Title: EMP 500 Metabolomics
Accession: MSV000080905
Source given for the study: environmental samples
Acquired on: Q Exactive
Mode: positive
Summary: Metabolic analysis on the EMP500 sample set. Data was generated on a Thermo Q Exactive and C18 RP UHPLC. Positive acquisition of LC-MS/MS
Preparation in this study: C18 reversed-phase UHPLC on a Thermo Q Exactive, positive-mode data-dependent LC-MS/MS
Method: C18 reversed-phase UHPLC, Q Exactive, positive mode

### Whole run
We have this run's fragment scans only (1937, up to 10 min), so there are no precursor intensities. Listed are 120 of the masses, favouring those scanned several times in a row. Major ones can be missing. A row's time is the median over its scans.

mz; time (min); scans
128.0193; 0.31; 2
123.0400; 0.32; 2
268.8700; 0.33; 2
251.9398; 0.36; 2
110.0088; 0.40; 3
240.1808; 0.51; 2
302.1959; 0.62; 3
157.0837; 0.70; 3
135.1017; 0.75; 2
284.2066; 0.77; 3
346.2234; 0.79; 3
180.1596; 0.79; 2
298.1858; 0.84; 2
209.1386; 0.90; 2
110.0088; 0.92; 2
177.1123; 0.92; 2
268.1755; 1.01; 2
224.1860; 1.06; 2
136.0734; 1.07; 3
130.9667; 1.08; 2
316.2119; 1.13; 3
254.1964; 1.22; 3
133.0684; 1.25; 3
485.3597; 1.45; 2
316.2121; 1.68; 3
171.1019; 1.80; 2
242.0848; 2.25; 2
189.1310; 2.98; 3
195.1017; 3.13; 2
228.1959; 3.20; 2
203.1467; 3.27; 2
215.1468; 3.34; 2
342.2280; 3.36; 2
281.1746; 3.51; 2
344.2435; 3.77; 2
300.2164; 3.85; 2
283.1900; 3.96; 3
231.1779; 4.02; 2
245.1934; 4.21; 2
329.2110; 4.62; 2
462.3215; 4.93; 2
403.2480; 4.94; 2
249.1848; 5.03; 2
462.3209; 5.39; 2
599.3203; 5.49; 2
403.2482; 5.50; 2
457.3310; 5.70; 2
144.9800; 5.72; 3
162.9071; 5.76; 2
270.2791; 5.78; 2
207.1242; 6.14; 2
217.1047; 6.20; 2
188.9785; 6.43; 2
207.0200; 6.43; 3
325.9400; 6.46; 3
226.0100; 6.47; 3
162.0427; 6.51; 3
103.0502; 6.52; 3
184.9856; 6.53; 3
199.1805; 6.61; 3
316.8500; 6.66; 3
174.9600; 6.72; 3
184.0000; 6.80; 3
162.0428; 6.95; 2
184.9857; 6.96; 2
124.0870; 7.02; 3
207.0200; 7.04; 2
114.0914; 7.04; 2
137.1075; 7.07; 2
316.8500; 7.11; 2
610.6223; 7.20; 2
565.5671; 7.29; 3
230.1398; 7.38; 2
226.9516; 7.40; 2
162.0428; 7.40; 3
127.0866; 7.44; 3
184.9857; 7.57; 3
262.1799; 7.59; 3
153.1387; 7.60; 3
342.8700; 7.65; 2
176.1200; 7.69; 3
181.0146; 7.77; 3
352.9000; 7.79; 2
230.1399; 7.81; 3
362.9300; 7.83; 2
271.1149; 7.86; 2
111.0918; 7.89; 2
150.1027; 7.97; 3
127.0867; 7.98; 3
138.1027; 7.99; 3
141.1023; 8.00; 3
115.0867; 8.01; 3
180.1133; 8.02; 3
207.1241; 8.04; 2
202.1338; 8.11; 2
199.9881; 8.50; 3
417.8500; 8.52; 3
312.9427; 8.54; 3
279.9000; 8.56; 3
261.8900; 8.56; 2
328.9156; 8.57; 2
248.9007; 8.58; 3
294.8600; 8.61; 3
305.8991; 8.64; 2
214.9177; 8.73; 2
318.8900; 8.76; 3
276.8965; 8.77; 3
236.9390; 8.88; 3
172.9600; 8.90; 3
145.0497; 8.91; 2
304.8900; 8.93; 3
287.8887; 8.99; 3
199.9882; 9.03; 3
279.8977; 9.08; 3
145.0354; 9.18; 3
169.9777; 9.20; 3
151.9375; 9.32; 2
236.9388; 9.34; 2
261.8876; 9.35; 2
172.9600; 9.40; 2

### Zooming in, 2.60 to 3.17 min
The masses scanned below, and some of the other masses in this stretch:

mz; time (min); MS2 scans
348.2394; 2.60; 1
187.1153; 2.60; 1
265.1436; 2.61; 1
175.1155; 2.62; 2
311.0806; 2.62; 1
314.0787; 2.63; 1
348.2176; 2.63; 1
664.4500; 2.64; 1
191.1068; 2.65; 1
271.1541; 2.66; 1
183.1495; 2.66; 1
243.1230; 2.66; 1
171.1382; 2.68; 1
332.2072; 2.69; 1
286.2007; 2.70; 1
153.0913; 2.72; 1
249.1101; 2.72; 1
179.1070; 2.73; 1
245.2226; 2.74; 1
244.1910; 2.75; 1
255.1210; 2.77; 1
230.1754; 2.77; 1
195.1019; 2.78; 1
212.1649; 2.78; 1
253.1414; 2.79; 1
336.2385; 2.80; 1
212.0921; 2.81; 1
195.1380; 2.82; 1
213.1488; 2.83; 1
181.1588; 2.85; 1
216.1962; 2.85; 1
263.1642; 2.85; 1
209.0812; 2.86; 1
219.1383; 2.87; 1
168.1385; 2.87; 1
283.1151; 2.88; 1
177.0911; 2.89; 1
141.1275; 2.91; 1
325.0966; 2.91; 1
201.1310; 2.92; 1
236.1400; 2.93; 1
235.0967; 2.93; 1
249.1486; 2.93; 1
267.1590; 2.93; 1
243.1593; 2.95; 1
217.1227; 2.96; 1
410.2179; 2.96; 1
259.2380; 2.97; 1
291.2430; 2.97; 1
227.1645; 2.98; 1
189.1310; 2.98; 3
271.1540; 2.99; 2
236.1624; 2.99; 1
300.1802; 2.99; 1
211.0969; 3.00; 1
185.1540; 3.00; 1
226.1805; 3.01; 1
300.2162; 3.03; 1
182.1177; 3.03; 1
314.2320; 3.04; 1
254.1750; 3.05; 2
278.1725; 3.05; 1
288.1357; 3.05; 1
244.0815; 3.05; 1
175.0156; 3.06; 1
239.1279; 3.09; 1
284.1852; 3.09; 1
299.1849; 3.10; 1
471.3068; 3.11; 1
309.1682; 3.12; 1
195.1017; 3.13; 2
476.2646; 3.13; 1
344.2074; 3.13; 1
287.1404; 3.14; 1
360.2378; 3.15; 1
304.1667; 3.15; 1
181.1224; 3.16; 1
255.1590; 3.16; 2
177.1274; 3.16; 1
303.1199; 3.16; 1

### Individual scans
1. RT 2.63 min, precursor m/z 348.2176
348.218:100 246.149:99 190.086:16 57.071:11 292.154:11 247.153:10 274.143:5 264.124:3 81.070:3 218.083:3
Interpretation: Ion formula C20H30NO4+; adduct and structure open. Confidence 0.93.
Peaks: 57.071 = C4H9+ | 190.086 = C11H12NO2+ | 246.149 = C15H20NO2+ | 274.143 = C16H20NO3+ (C4H10O lost) | 292.154 = C16H22NO4+ (C4H8 lost) | 348.218 = C20H30NO4+ (precursor)

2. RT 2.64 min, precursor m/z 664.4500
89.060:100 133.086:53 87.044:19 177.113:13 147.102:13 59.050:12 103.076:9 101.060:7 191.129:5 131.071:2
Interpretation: Likely formula C30H62O14 ([M+NH4]+, ion C30H66NO14+). Confidence 0.97. Likely class: Organooxygen compounds.
Peaks: 59.050 = C3H7O+ | 87.044 = C4H7O2+ | 89.060 = C4H9O2+ | 101.060 = C5H9O2+ | 103.076 = C5H11O2+ | 133.086 = C6H13O3+ | 147.102 = C7H15O3+ | 177.113 = C8H17O4+ | 191.129 = C9H19O4+

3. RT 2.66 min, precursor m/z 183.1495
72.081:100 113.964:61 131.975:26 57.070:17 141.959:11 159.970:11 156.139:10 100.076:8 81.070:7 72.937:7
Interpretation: Likely formula C10H18N2O ([M+H]+, ion C10H19N2O+). Confidence 0.94.
Peaks: 57.070 = C4H9+ | 72.081 = C4H10N+ | 81.070 = C6H9+ | 100.076 = C5H10NO+ (C5H9N lost) | 156.139 = C9H18NO+ (HCN lost)

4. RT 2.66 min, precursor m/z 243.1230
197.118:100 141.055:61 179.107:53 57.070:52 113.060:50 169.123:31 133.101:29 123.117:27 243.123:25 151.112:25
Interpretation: Likely formula C12H18O5 ([M+H]+, ion C12H19O5+). Confidence 0.87.
Peaks: 57.070 = C4H9+ | 113.060 = C6H9O2+ | 123.117 = C9H15+ | 133.101 = C10H13+ | 141.055 = C7H9O3+ | 151.112 = C10H15O+ (C2H4O4 lost) | 169.123 = C10H17O2+ (C2H2O3 lost) | 179.107 = C11H15O2+ (CH2O2 + H2O lost) | 197.118 = C11H17O3+ (CH2O2 lost) | 243.123 = C12H19O5+ (precursor)

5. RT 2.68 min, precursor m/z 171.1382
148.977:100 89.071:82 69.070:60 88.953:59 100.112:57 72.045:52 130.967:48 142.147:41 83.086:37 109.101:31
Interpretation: Ion formula C10H19O2+; adduct and structure open. Much of the strong signal is not assigned to this ion.

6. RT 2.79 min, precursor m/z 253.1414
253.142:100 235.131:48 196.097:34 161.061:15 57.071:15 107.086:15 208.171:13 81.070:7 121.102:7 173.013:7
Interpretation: Ion formula probably C12H22NaO4+. Confidence 0.59.
Peaks: 57.071 = C4H9+ | 81.070 = C6H9+ | 107.086 = C8H11+ | 121.102 = C9H13+ | 235.131 = C12H20NaO3+ (H2O lost) | 253.142 = C12H22NaO4+ (precursor)

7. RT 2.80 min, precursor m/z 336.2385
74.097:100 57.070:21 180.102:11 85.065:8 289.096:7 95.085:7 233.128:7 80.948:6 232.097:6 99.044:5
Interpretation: Ion formula probably C16H34NO6+. This ion alone may not settle the call. Confidence 0.51.
Peaks: 57.070 = C4H9+ | 85.065 = C5H9O+ | 95.085 = C7H11+ | 99.044 = C5H7O2+ | 180.102 = C10H14NO2+

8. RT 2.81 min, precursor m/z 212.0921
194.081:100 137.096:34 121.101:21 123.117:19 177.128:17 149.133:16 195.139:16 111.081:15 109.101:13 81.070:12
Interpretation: Likely formula C10H13NO4 ([M+H]+, ion C10H14NO4+). Confidence 0.94.
Peaks: 81.070 = C6H9+ | 109.101 = C8H13+ | 111.081 = C7H11O+ | 121.101 = C9H13+ (CHNO4 lost) | 137.096 = C9H13O+ (CHNO3 lost) | 194.081 = C10H12NO3+ (H2O lost)
Ranked candidates for C10H13NO4 [M+H]+: 6-Maleimidocaproic acid, O=C(O)CCCCCN1C(=O)C=CC1=O: 0.36 | 6-(2,5-dioxopyrrol-3-yl)hexanoic acid, O=C(O)CCCCCC1=CC(=O)NC1=O: 0.06 | other: 0.58

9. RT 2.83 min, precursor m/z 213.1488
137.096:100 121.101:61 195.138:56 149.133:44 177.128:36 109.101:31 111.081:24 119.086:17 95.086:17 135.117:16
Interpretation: Likely formula C12H20O3 ([M+H]+, ion C12H21O3+). Confidence 0.92.
Peaks: 95.086 = C7H11+ | 109.101 = C8H13+ | 111.081 = C7H11O+ | 119.086 = C9H11+ | 121.101 = C9H13+ (C3H8O3 lost) | 135.117 = C10H15+ (C2H6O3 lost) | 137.096 = C9H13O+ (C3H8O2 lost) | 149.133 = C11H17+ (CH2O2 + H2O lost) | 177.128 = C12H17O+ (2 H2O lost) | 195.138 = C12H19O2+ (H2O lost)

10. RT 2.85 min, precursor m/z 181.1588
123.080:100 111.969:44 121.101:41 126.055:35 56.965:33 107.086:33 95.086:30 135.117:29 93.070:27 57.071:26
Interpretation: Ion formula C12H21O+; adduct and structure open. Confidence 1.00.
Peaks: 57.071 = C4H9+ | 93.070 = C7H9+ (C5H12O lost) | 95.086 = C7H11+ (C5H10O lost) | 107.086 = C8H11+ (C4H10O lost) | 121.101 = C9H13+ (C3H8O lost) | 123.080 = C8H11O+ (C4H10 lost) | 135.117 = C10H15+ (C2H6O lost)

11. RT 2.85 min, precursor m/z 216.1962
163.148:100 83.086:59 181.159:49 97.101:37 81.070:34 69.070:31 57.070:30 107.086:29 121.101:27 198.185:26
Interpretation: Ion formula C12H26NO2+; adduct and structure open. Confidence 1.00. Likely class: Fatty Acyls.
Peaks: 57.070 = C4H9+ | 69.070 = C5H9+ | 81.070 = C6H9+ | 83.086 = C6H11+ | 97.101 = C7H13+ | 107.086 = C8H11+ | 121.101 = C9H13+ | 163.148 = C12H19+ (2 H2O + NH3 lost) | 181.159 = C12H21O+ (H2O + NH3 lost) | 198.185 = C12H24NO+ (H2O lost)

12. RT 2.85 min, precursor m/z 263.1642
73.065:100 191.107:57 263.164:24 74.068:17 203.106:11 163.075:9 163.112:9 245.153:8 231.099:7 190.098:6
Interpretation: Ion formula C16H23O3+; adduct and structure open. Confidence 0.98.
Peaks: 73.065 = C4H9O+ | 163.075 = C10H11O2+ | 163.112 = C11H15O+ | 191.107 = C12H15O2+ (C4H8O lost) | 203.106 = C13H15O2+ (C3H8O lost) | 245.153 = C16H21O2+ (H2O lost) | 263.164 = C16H23O3+ (precursor)

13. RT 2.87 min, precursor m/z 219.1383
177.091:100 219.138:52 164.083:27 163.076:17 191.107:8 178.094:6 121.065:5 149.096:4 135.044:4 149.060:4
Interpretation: Ion formula C14H19O2+; adduct and structure open. Confidence 0.99.
Peaks: 121.065 = C8H9O+ (C6H10O lost) | 149.096 = C10H13O+ (C4H6O lost) | 163.076 = C10H11O2+ (C4H8 lost) | 164.083 = C10H12O2+• | 177.091 = C11H13O2+ (C3H6 lost) | 191.107 = C12H15O2+ (C2H4 lost) | 219.138 = C14H19O2+ (precursor)
Ranked candidates for C14H18O2 [M+H]+: 2,2,7,7-tetramethyl-3,6-dihydrofuro[3,2-g][1]benzofuran, CC1(C)Cc2ccc3c(c2O1)OC(C)(C)C3: 0.06 | 3,8-dimethyl-2,3,4,7,8,9-hexahydropyrano[2,3-g]chromene, CC1COc2cc3c(cc2C1)OCC(C)C3: 0.05 | 2,2-dimethyl-7-(2-methylprop-2-enoxy)-3H-1-benzofuran, C=C(C)COc1cccc2c1OC(C)(C)C2: 0.04 | other: 0.85

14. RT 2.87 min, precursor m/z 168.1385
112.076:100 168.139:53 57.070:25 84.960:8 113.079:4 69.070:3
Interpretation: Ion formula C10H18NO+; adduct and structure open. Confidence 1.00.
Peaks: 57.070 = C4H9+ | 112.076 = C6H10NO+ (C4H8 lost) | 168.139 = C10H18NO+ (precursor)

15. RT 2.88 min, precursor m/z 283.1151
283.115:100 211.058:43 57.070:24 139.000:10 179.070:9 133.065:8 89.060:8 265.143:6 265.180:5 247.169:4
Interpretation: Likely formula C12H20O6 ([M+Na]+, ion C12H20NaO6+). Confidence 0.92.
Peaks: 57.070 = C4H9+ | 89.060 = C4H9O2+ | 133.065 = C9H9O+ | 139.000 = C4H4NaO4+ | 179.070 = C10H11O3+ | 211.058 = C8H12NaO5+ (C4H8O lost) | 283.115 = C12H20NaO6+ (precursor)

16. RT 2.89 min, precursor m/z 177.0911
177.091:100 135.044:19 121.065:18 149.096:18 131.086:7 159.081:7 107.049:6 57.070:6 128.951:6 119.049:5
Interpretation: Ion formula C11H13O2+; adduct and structure open. Confidence 1.00.
Peaks: 57.070 = C4H9+ | 107.049 = C7H7O+ (C4H6O lost) | 119.049 = C8H7O+ (C3H6O lost) | 121.065 = C8H9O+ (C3H4O lost) | 131.086 = C10H11+ (CH2O2 lost) | 135.044 = C8H7O2+ (C3H6 lost) | 149.096 = C10H13O+ (CO lost) | 159.081 = C11H11O+ (H2O lost) | 177.091 = C11H13O2+ (precursor)

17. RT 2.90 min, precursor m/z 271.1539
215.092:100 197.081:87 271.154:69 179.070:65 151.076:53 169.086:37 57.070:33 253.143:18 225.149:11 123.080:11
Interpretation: Ion formula probably C14H23O5+. Confidence 0.82.
Peaks: 57.070 = C4H9+ | 123.080 = C8H11O+ | 151.076 = C9H11O2+ | 169.086 = C9H13O3+ | 197.081 = C10H13O4+ (C4H10O lost) | 215.092 = C10H15O5+ (C4H8 lost) | 225.149 = C13H21O3+ (CH2O2 lost) | 253.143 = C14H21O4+ (H2O lost) | 271.154 = C14H23O5+ (precursor)

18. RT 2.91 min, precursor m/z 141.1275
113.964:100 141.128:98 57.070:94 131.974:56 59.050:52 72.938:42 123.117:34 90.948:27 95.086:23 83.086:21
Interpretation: Likely formula C9H16O ([M+H]+, ion C9H17O+). Confidence 0.95.
Peaks: 57.070 = C4H9+ (C5H8O lost) | 59.050 = C3H7O+ (C6H10 lost) | 83.086 = C6H11+ (C3H6O lost) | 95.086 = C7H11+ (C2H6O lost) | 123.117 = C9H15+ (H2O lost) | 141.128 = C9H17O+ (precursor)

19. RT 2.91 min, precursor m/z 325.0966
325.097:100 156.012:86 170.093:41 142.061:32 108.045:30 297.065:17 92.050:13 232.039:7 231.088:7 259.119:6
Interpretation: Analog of sulfacytine (CCn1ccc(NS(=O)(=O)c2ccc(N)cc2)nc1=O); mass difference +30.0106, +CH2O. That gives C13H16N4O4S ([M+H]+). The scaffold is a hypothesis.
Peaks: 92.050 = C6H6N+ | 108.045 = C6H6NO+ | 142.061 = C5H8N3O2+ | 156.012 = C6H6NO2S+ | 170.093 = C7H12N3O2+ | 325.097 = C13H17N4O4S+ (precursor)

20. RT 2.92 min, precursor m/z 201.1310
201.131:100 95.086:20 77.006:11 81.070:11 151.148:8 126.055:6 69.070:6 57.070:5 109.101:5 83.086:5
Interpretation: Ion formula C11H21OS+; adduct and structure open. Confidence 0.99.
Peaks: 57.070 = C4H9+ | 69.070 = C5H9+ | 77.006 = C2H5OS+ | 81.070 = C6H9+ | 83.086 = C6H11+ | 95.086 = C7H11+ | 109.101 = C8H13+ (C3H8OS lost) | 151.148 = C11H19+ (H2OS lost) | 201.131 = C11H21OS+ (precursor)

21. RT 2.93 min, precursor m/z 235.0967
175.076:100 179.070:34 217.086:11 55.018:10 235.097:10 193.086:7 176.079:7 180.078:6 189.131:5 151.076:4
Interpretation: Likely formula C13H14O4 ([M+H]+, ion C13H15O4+). Confidence 0.79.
Peaks: 55.018 = C3H3O+ | 151.076 = C9H11O2+ (C4H4O2 lost) | 175.076 = C11H11O2+ (C2H4O2 lost) | 179.070 = C10H11O3+ (C3H4O lost) | 193.086 = C11H13O3+ (C2H2O lost) | 217.086 = C13H13O3+ (H2O lost) | 235.097 = C13H15O4+ (precursor)

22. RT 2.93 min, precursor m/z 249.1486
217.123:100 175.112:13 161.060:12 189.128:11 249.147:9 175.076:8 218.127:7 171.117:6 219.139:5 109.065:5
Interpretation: Likely formula C15H20O3 ([M+H]+, ion C15H21O3+). Confidence 0.82.
Peaks: 109.065 = C7H9O+ | 161.060 = C10H9O2+ (C5H12O lost) | 171.117 = C13H15+ (C2H6O3 lost) | 175.076 = C11H11O2+ (C4H10O lost) | 175.112 = C12H15O+ (C3H6O2 lost) | 189.128 = C13H17O+ (C2H4O2 lost) | 217.123 = C14H17O2+ (CH4O lost) | 219.139 = C14H19O2+ (CH2O lost) | 249.147 = C15H21O3+ (precursor)

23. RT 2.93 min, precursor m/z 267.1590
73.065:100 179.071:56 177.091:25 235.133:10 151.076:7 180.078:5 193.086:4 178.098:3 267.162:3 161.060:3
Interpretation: Ion formula C15H23O4+; adduct and structure open. Confidence 1.00.
Peaks: 73.065 = C4H9O+ | 151.076 = C9H11O2+ | 177.091 = C11H13O2+ (C4H10O2 lost) | 179.071 = C10H11O3+ (C5H12O lost) | 235.133 = C14H19O3+ (CH4O lost) | 267.162 = C15H23O4+ (precursor)

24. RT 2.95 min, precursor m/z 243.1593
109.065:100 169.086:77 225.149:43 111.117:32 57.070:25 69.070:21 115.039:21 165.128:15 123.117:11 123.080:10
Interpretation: Likely formula C13H22O4 ([M+H]+, ion C13H23O4+). Confidence 0.86.
Peaks: 57.070 = C4H9+ | 69.070 = C5H9+ | 109.065 = C7H9O+ | 111.117 = C8H15+ | 115.039 = C5H7O3+ | 123.080 = C8H11O+ | 123.117 = C9H15+ | 165.128 = C11H17O+ (C2H6O3 lost) | 169.086 = C9H13O3+ (C4H10O lost) | 225.149 = C13H21O3+ (H2O lost)

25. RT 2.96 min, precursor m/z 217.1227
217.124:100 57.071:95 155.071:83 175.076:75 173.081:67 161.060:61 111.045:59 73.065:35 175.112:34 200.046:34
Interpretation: Ion formula C14H17O2+; adduct and structure open. Confidence 0.98.
Peaks: 57.071 = C4H9+ | 73.065 = C4H9O+ | 111.045 = C6H7O2+ | 161.060 = C10H9O2+ (C4H8 lost) | 175.076 = C11H11O2+ (C3H6 lost) | 175.112 = C12H15O+ (C2H2O lost) | 217.124 = C14H17O2+ (precursor)

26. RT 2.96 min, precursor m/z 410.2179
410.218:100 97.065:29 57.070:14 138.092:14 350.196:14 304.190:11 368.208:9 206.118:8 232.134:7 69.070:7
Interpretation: Precursor loses C2H2O to 368.208, C2H4O2 to 350.196. Ranked ion formulas (unconfirmed): C21H32NO7+, score 0.81. Under C21H32NO7+: assigned product ions: 368.208 C19H30NO6+, 350.196 C19H28NO5+, 304.190 C18H26NO3+, 232.134 C14H18NO2+, 206.118 C12H16NO2+, 97.065 C6H9O+, 69.070 C5H9+, 57.070 C4H9+.

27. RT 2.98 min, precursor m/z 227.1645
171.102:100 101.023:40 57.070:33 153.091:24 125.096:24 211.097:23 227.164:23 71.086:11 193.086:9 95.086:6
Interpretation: Ion formula C13H23O3+; adduct and structure open. Confidence 1.00.
Peaks: 57.070 = C4H9+ | 71.086 = C5H11+ | 95.086 = C7H11+ | 101.023 = C4H5O3+ | 125.096 = C8H13O+ | 153.091 = C9H13O2+ (C4H10O lost) | 171.102 = C9H15O3+ (C4H8 lost) | 227.164 = C13H23O3+ (precursor)

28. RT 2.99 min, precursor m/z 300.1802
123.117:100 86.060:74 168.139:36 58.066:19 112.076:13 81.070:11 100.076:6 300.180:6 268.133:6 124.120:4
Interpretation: Ion formula C15H26NO5+; adduct and structure open. Confidence 1.00.
Peaks: 58.066 = C3H8N+ | 81.070 = C6H9+ | 86.060 = C4H8NO+ | 100.076 = C5H10NO+ | 112.076 = C6H10NO+ | 123.117 = C9H15+ | 168.139 = C10H18NO+ | 300.180 = C15H26NO5+ (precursor)

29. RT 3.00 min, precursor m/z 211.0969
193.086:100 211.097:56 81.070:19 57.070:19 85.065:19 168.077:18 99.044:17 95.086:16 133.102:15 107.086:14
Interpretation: Ion formula C11H15O4+; adduct and structure open. Confidence 1.00.
Peaks: 57.070 = C4H9+ | 81.070 = C6H9+ | 85.065 = C5H9O+ | 95.086 = C7H11+ | 99.044 = C5H7O2+ | 107.086 = C8H11+ | 133.102 = C10H13+ (CH2O4 lost) | 193.086 = C11H13O3+ (H2O lost) | 211.097 = C11H15O4+ (precursor)

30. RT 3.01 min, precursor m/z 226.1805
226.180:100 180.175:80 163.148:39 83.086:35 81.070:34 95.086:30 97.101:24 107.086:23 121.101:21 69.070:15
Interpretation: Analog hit: FA 13:1;O2 | [M+H-H2O]+ | delta -0.9840 | +HN -O. Ion formula C13H24NO2+. Reads as O replaced by NH (such as acid to amide). Treat the relationship as a lead only.
Peaks: 69.070 = C5H9+ | 81.070 = C6H9+ | 83.086 = C6H11+ | 95.086 = C7H11+ | 97.101 = C7H13+ | 107.086 = C8H11+ | 121.101 = C9H13+ | 163.148 = C12H19+ (CH5NO2 lost) | 180.175 = C12H22N+ (CH2O2 lost) | 226.180 = C13H24NO2+ (precursor)

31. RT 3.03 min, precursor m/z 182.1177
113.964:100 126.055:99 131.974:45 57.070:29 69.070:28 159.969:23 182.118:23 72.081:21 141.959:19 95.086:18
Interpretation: Likely formula C10H15NO2 ([M+H]+, ion C10H16NO2+). Confidence 0.84.
Peaks: 57.070 = C4H9+ | 69.070 = C5H9+ | 72.081 = C4H10N+ | 95.086 = C7H11+ (C3H5NO2 lost) | 126.055 = C6H8NO2+ (C4H8 lost) | 182.118 = C10H16NO2+ (precursor)

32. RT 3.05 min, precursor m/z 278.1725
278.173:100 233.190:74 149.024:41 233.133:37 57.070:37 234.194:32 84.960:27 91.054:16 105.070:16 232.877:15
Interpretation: Ion formula probably C14H25NNaO3+. This ion alone may not settle the call.

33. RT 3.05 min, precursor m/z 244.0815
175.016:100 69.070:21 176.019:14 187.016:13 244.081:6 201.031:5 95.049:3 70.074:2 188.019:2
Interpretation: Ion formula probably C11H16O4P+. What was isolated is the M+1 isotope of that ion. Confidence 0.71.

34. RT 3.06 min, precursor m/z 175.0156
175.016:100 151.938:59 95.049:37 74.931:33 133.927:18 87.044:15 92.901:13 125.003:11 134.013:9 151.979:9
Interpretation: Ion formula probably C8H8KO2+. This ion alone may not settle the call.

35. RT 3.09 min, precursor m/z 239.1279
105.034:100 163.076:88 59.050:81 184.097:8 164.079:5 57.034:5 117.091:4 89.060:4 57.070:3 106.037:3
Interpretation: Likely formula C13H18O4 ([M+H]+, ion C13H19O4+). Confidence 0.98.
Peaks: 57.034 = C3H5O+ | 59.050 = C3H7O+ | 105.034 = C7H5O+ | 117.091 = C6H13O2+ | 163.076 = C10H11O2+ (C3H8O2 lost)
Ranked candidates for C13H18O4 [M+H]+: 2-[2-(2-methoxyethoxy)ethoxy]-1-phenylethanone, COCCOCCOCC(=O)c1ccccc1: 0.14 | 1-(2-hydroxypropoxy)propan-2-yl benzoate, CC(O)COCC(C)OC(=O)c1ccccc1: 0.09 | other: 0.77

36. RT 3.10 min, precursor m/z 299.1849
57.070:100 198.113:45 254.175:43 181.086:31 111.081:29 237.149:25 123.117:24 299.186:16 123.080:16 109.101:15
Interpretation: Ion formula probably C16H27O5+. Confidence 0.57.
Peaks: 57.070 = C4H9+ | 109.101 = C8H13+ | 111.081 = C7H11O+ | 123.080 = C8H11O+ | 123.117 = C9H15+ | 181.086 = C10H13O3+ | 237.149 = C14H21O3+ (C2H6O2 lost) | 299.186 = C16H27O5+ (precursor)

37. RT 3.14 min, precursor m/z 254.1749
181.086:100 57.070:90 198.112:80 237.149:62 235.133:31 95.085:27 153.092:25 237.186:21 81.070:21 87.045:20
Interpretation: Ion formula C14H24NO3+; adduct and structure open. Confidence 1.00.
Peaks: 57.070 = C4H9+ | 81.070 = C6H9+ | 87.045 = C4H7O2+ | 95.085 = C7H11+ | 153.092 = C9H13O2+ | 181.086 = C10H13O3+ (C4H11N lost) | 198.112 = C10H16NO3+ (C4H8 lost) | 237.149 = C14H21O3+ (NH3 lost)

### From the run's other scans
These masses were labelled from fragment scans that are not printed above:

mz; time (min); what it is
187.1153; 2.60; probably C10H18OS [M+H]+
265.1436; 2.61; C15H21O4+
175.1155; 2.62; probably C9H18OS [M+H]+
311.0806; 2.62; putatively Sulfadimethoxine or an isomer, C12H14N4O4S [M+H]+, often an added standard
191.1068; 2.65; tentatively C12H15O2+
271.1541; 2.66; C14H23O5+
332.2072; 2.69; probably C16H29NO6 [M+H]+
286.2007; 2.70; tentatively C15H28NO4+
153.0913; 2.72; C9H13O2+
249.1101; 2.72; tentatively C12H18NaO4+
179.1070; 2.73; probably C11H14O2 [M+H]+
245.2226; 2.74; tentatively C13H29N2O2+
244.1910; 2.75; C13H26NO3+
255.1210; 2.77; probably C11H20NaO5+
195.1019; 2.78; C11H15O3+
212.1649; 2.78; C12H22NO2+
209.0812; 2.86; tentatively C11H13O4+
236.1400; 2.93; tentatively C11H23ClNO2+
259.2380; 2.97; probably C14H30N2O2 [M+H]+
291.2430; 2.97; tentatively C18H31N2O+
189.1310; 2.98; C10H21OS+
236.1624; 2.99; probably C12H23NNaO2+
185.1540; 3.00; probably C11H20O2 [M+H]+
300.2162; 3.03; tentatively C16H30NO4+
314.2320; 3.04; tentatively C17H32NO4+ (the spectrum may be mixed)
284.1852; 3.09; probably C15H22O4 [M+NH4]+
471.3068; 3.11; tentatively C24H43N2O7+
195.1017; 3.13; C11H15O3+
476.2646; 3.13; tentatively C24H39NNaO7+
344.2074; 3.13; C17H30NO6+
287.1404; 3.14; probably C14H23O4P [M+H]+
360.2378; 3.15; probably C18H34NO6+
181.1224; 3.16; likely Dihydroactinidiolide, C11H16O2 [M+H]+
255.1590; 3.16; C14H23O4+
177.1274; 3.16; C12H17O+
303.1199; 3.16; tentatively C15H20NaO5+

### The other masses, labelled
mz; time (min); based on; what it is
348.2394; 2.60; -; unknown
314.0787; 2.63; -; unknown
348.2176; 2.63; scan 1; C20H30NO4+
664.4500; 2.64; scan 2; probably C30H62O14 [M+NH4]+
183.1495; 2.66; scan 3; probably C10H18N2O [M+H]+
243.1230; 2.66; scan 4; probably C12H18O5 [M+H]+
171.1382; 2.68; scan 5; probably C10H19O2+ (the spectrum may be mixed)
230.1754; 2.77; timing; probably [M+NH4]+ of the molecule that gives 213.1488 (C12H20O3)
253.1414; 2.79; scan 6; tentatively C12H22NaO4+
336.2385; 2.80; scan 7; tentatively C16H34NO6+
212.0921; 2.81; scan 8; probably C10H13NO4 [M+H]+
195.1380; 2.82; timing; probably [M+H-H2O]+ of the molecule that gives 213.1488 (C12H20O3)
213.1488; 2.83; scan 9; probably C12H20O3 [M+H]+
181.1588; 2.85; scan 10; C12H21O+
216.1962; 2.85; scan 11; C12H26NO2+
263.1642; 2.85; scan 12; C16H23O3+
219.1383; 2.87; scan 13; C14H19O2+
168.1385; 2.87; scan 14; C10H18NO+
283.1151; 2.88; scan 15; probably C12H20O6 [M+Na]+
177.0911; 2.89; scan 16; C11H13O2+
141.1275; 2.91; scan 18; probably C9H16O [M+H]+
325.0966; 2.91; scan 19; probably C13H16N4O4S [M+H]+
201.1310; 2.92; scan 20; C11H21OS+
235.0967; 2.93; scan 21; probably C13H14O4 [M+H]+
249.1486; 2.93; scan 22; probably C15H20O3 [M+H]+
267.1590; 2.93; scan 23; C15H23O4+
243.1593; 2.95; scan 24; probably C13H22O4 [M+H]+
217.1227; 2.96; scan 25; C14H17O2+
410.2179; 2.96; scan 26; unknown
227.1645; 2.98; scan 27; C13H23O3+
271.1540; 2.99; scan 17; tentatively C14H23O5+
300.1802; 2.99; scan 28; C15H26NO5+
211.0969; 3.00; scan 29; C11H15O4+
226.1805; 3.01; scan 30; C13H24NO2+
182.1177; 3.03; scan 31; probably C10H15NO2 [M+H]+
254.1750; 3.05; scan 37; C14H24NO3+
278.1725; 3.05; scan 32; tentatively C14H25NNaO3+
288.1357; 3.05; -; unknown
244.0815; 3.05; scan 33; perhaps an isotope peak of C11H16O4P+
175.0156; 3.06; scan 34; tentatively C8H8KO2+
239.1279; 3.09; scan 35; probably C13H18O4 [M+H]+
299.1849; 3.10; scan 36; tentatively C16H27O5+
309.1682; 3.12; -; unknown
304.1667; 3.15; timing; probably [M+NH4]+ of the molecule that gives 287.1404 (C14H23O4P)

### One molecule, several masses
- At 2.83 min, 3 masses probably come from one molecule, C12H20O3: 213.1488 [M+H]+, 230.1754 [M+NH4]+ and 195.1380 [M+H-H2O]+.
- At 3.14 min, 2 masses probably come from one molecule, C14H23O4P: 287.1404 [M+H]+ and 304.1667 [M+NH4]+.